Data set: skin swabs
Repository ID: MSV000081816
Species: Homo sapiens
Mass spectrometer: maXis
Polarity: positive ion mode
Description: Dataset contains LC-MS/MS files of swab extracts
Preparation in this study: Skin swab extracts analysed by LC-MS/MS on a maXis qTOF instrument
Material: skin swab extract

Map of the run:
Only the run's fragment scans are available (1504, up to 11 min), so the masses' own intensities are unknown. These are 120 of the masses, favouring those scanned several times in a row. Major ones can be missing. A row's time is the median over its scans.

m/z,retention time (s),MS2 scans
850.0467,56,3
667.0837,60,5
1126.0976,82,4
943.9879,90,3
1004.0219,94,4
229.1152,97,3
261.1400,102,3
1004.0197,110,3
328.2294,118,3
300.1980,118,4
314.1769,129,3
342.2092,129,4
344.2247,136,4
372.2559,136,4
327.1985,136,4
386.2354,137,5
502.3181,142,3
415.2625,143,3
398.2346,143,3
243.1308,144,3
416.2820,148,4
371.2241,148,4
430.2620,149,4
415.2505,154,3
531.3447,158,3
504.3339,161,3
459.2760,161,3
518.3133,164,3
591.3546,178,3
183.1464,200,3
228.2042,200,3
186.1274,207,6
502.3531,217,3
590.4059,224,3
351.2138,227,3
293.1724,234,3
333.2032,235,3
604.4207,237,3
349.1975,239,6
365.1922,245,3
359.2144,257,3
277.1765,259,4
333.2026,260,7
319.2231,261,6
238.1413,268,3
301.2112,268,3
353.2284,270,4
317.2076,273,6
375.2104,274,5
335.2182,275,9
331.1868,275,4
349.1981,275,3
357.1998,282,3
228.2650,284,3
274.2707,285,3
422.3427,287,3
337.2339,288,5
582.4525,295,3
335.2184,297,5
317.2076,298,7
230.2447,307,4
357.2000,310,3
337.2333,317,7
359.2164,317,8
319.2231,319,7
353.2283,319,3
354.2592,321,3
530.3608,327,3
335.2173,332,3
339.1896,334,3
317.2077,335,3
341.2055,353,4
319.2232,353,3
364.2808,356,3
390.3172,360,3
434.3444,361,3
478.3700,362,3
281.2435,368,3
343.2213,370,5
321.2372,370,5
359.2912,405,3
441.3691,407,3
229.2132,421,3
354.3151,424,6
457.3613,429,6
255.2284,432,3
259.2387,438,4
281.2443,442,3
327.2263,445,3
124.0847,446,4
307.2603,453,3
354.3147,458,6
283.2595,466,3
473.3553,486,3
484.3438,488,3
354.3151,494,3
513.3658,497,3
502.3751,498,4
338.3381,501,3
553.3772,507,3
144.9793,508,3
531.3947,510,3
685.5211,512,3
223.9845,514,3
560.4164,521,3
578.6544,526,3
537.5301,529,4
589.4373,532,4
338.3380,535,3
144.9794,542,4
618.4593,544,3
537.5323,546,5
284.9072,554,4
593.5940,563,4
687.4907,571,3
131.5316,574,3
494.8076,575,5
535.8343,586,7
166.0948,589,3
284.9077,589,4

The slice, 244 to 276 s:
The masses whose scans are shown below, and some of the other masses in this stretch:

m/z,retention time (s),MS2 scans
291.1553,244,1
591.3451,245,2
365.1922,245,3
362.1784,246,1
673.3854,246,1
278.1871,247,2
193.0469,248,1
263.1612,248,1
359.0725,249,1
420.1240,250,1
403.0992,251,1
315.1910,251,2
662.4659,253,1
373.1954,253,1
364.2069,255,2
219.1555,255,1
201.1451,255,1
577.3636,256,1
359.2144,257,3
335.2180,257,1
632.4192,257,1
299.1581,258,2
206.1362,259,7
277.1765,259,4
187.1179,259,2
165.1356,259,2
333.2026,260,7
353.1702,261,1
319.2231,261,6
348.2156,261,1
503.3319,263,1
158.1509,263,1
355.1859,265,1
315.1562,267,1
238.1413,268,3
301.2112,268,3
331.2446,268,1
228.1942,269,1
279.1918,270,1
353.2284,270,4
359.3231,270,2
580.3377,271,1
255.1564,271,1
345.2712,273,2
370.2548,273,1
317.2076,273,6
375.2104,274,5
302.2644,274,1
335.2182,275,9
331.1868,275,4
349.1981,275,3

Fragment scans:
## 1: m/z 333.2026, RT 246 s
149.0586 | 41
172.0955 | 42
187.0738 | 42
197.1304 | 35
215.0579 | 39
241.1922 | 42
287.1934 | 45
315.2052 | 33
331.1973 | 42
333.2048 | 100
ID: Ion formula probably C20H29O4+. A better scan would help confirm this.

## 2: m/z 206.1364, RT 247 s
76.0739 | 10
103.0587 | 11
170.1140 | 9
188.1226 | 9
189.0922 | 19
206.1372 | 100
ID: The ion is C9H20NO4+. A better scan would help confirm this.

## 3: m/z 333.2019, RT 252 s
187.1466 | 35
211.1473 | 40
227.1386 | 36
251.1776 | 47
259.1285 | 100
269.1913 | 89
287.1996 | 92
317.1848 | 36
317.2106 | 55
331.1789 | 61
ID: Ion formula probably C20H29O4+. A better scan would help confirm this. Much of the strong signal is not assigned to this ion.

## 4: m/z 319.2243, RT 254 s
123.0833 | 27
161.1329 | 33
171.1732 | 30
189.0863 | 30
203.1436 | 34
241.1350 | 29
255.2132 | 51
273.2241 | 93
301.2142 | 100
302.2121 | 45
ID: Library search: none. Tentative formulas, best first: C20H31O3+ 0.80. Mass differences fit H2O to 301.2142.

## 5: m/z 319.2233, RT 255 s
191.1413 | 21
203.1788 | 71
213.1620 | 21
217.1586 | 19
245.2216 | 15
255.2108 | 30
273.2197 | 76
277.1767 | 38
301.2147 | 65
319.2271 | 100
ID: Likely formula C20H30O3 ([M+H]+, ion C20H31O3+).
Chance of each structure for C20H30O3 [M+H]+: Isosteviol, CC12CCC3C(CCC4C(C)(C(=O)O)CCCC34C)(CC1=O)C2 (0.33); something else (0.67)

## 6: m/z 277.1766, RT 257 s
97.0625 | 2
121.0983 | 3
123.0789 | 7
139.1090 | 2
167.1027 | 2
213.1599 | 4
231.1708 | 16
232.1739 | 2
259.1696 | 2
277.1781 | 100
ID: The ion is C17H25O3+. A better scan would help confirm this.

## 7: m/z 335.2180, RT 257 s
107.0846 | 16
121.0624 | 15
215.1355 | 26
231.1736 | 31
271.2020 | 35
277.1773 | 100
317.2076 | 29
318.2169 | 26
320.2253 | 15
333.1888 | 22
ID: Ion formula probably C20H31O4+. A better scan would help confirm this.

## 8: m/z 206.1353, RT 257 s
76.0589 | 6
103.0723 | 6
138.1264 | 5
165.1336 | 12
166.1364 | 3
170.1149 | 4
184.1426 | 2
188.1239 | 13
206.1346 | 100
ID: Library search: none. No formula scored well. Mass differences fit H2O to 188.1239, 2 H2O to 170.1149.

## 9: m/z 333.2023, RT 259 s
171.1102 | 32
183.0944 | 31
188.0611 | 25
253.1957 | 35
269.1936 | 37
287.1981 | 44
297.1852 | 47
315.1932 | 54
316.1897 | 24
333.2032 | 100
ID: The ion is C20H29O4+. A better scan would help confirm this. Much of the strong signal is not assigned to this ion.

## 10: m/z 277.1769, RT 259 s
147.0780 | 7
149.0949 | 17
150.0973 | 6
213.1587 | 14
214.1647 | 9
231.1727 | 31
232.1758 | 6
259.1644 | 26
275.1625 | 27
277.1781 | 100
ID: The ion is C17H25O3+. A better scan would help confirm this.

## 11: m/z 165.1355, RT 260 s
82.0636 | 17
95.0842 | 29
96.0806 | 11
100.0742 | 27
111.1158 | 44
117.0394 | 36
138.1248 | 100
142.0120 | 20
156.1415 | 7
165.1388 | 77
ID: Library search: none. No formula scored well. Mass differences fit HCN to 138.1248. Small ions: 111.1158 C8H15+.

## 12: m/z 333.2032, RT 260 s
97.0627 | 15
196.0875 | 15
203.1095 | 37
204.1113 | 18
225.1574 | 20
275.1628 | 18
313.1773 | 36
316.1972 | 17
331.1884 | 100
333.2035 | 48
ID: Ion formula probably C20H29O4+. A better scan would help confirm this.

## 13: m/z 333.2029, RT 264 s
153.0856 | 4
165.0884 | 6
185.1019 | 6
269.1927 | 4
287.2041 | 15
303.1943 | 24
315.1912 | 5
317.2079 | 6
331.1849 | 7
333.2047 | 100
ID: The ion is C20H29O4+. A better scan would help confirm this.

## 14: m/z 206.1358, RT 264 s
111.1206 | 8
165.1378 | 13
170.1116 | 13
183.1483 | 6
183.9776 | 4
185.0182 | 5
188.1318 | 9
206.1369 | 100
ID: Ion formula probably C9H20NO4+. A better scan would help confirm this.

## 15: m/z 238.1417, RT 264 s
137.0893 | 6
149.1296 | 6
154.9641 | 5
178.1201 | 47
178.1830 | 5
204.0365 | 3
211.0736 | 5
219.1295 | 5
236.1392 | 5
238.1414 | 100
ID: Ion formula probably C13H20NO3+. A better scan would help confirm this.

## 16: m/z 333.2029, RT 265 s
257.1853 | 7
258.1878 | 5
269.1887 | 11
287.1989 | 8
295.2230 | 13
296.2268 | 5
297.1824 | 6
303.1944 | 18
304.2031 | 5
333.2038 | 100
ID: The ion is C20H29O4+. A better scan would help confirm this.

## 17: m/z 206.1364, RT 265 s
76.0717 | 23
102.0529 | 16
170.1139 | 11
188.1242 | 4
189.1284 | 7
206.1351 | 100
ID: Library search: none. No formula scored well. Mass differences fit H2O to 188.1242, 2 H2O to 170.1139. Small ions: 102.0529 C4H8NO2+.

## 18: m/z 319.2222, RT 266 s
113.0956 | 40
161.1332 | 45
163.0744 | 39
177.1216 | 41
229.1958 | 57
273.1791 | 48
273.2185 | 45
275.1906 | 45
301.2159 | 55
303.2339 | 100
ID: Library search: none. No formula scored well. Mass differences fit CH2O2 to 273.2185, C2H6O to 273.1791.

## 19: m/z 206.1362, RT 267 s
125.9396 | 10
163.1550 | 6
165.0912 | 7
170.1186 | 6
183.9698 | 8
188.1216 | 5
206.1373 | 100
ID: The ion is C9H20NO4+. A better scan would help confirm this.

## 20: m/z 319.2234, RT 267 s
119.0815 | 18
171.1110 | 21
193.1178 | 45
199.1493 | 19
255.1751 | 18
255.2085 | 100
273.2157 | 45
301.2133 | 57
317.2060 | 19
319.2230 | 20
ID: Assigned ions: 301.2133 C20H29O2+, 255.2085 C19H27+. Ion formula probably C20H31O3+.

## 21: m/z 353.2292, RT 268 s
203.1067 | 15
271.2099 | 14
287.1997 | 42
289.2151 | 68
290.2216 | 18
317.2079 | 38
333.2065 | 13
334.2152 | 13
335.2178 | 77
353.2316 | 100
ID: Likely formula C20H32O5 ([M+H]+, ion C20H33O5+). A better scan would help confirm this.

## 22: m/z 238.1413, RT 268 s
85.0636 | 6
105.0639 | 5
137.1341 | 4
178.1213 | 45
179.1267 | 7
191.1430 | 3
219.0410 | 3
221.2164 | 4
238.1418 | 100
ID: Ion formula probably C13H20NO3+. A better scan would help confirm this.

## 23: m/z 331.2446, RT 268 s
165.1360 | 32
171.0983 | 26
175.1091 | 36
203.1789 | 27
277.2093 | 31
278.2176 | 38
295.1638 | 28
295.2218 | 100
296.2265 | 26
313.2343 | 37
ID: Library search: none. No formula scored well. Mass differences fit H2O to 313.2343, 2 H2O to 295.2218.

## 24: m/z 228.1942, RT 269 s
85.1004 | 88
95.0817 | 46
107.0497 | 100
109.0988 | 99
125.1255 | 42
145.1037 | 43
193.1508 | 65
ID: Ion formula probably C13H26NO2+. A better scan would help confirm this.

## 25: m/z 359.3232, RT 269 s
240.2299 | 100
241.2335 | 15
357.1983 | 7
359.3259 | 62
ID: Tentatively CCCCCCCCCCCC(=O)NCCC[N+](C)(C)CC(O)CO or a related isomer (C20H43N2O3, [M]+). A better scan would help confirm this.

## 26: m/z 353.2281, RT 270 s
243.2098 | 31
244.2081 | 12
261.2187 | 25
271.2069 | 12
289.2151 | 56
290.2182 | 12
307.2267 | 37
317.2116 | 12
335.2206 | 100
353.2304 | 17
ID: Likely formula C20H32O5 ([M+H]+, ion C20H33O5+). A better scan would help confirm this.

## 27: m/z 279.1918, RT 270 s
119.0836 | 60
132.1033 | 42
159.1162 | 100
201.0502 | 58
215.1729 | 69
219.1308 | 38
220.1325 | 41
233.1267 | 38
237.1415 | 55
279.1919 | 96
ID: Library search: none. Tentative formulas, best first: C12H27N2O5+ 0.10. Small ions: 132.1033 C6H14NO2+.

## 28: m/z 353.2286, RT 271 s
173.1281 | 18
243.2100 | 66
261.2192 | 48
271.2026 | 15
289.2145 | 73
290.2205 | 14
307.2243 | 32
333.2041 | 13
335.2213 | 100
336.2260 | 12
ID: Ion formula probably C20H33O5+.

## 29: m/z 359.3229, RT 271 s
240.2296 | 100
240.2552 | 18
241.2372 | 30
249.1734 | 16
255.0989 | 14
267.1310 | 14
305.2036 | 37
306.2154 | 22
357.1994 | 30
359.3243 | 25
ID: Ion formula probably C20H43N2O3+. A better scan would help confirm this.

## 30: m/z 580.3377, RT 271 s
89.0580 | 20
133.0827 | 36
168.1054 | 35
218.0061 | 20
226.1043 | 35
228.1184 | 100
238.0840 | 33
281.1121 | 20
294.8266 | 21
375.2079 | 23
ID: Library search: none. No formula scored well. Small ions: 89.0580 C4H9O2+. Often a marker: 89.0580 (polyethylene glycol unit); isomers are possible.

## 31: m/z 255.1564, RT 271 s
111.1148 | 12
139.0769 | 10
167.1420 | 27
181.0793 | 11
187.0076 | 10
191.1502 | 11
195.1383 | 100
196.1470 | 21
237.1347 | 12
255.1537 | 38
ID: Ion formula probably C12H24NaO4+.

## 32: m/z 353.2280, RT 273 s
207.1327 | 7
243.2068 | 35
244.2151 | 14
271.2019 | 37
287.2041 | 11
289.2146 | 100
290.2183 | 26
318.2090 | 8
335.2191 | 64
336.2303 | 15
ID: Likely formula C20H32O5 ([M+H]+, ion C20H33O5+). A better scan would help confirm this.

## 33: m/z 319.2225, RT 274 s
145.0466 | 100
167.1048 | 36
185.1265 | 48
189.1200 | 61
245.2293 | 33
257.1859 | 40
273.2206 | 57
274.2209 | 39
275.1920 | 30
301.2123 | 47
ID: Ion formula probably C20H31O3+. A better scan would help confirm this. Much of the strong signal is not assigned to this ion.

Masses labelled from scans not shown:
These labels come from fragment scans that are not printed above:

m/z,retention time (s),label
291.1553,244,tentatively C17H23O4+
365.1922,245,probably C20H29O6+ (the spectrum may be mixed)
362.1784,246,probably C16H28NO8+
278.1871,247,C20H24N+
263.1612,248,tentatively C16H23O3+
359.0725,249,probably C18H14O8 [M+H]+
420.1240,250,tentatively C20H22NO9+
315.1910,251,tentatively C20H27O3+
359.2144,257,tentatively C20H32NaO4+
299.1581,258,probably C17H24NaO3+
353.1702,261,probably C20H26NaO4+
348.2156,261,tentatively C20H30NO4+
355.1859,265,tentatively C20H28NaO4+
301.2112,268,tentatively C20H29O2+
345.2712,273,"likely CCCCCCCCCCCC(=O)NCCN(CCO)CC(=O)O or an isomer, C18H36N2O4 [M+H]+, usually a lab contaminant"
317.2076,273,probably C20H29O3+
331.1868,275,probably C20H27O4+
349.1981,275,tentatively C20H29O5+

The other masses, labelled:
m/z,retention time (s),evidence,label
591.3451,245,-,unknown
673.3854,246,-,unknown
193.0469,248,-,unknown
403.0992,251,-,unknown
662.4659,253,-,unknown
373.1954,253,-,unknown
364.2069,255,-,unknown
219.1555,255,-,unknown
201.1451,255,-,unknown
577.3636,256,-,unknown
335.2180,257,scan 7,tentatively C20H31O4+
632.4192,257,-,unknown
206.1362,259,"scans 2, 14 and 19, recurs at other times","probably C9H20NO4+ (perhaps background, or a peak's tail)"
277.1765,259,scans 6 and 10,probably C17H25O3+
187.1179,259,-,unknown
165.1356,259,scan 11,unknown
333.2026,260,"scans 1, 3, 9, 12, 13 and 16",tentatively C20H29O4+
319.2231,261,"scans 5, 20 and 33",probably C20H30O3 [M+H]+
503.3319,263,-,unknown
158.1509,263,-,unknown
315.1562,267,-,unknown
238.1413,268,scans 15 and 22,tentatively C13H20NO3+
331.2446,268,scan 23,unknown
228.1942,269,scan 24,tentatively C13H26NO2+
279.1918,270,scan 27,unknown
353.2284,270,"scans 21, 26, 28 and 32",probably C20H32O5 [M+H]+
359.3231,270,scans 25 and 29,"tentatively CCCCCCCCCCCC(=O)NCCC[N+](C)(C)CC(O)CO or an isomer, C20H43N2O3 [M]+, usually a lab contaminant"
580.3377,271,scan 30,unknown
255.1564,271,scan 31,tentatively C12H24NaO4+
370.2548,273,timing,probably [M+NH4]+ of the molecule that gives 353.2284 (C20H32O5)
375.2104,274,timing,probably [M+Na]+ of the molecule that gives 353.2284 (C20H32O5)
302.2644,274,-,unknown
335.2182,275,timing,probably [M+H-H2O]+ of the molecule that gives 353.2284 (C20H32O5)

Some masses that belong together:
- At 270 s, 4 masses probably come from one molecule, C20H32O5: 353.2284 [M+H]+, 375.2104 [M+Na]+, 370.2548 [M+NH4]+ and 335.2182 [M+H-H2O]+.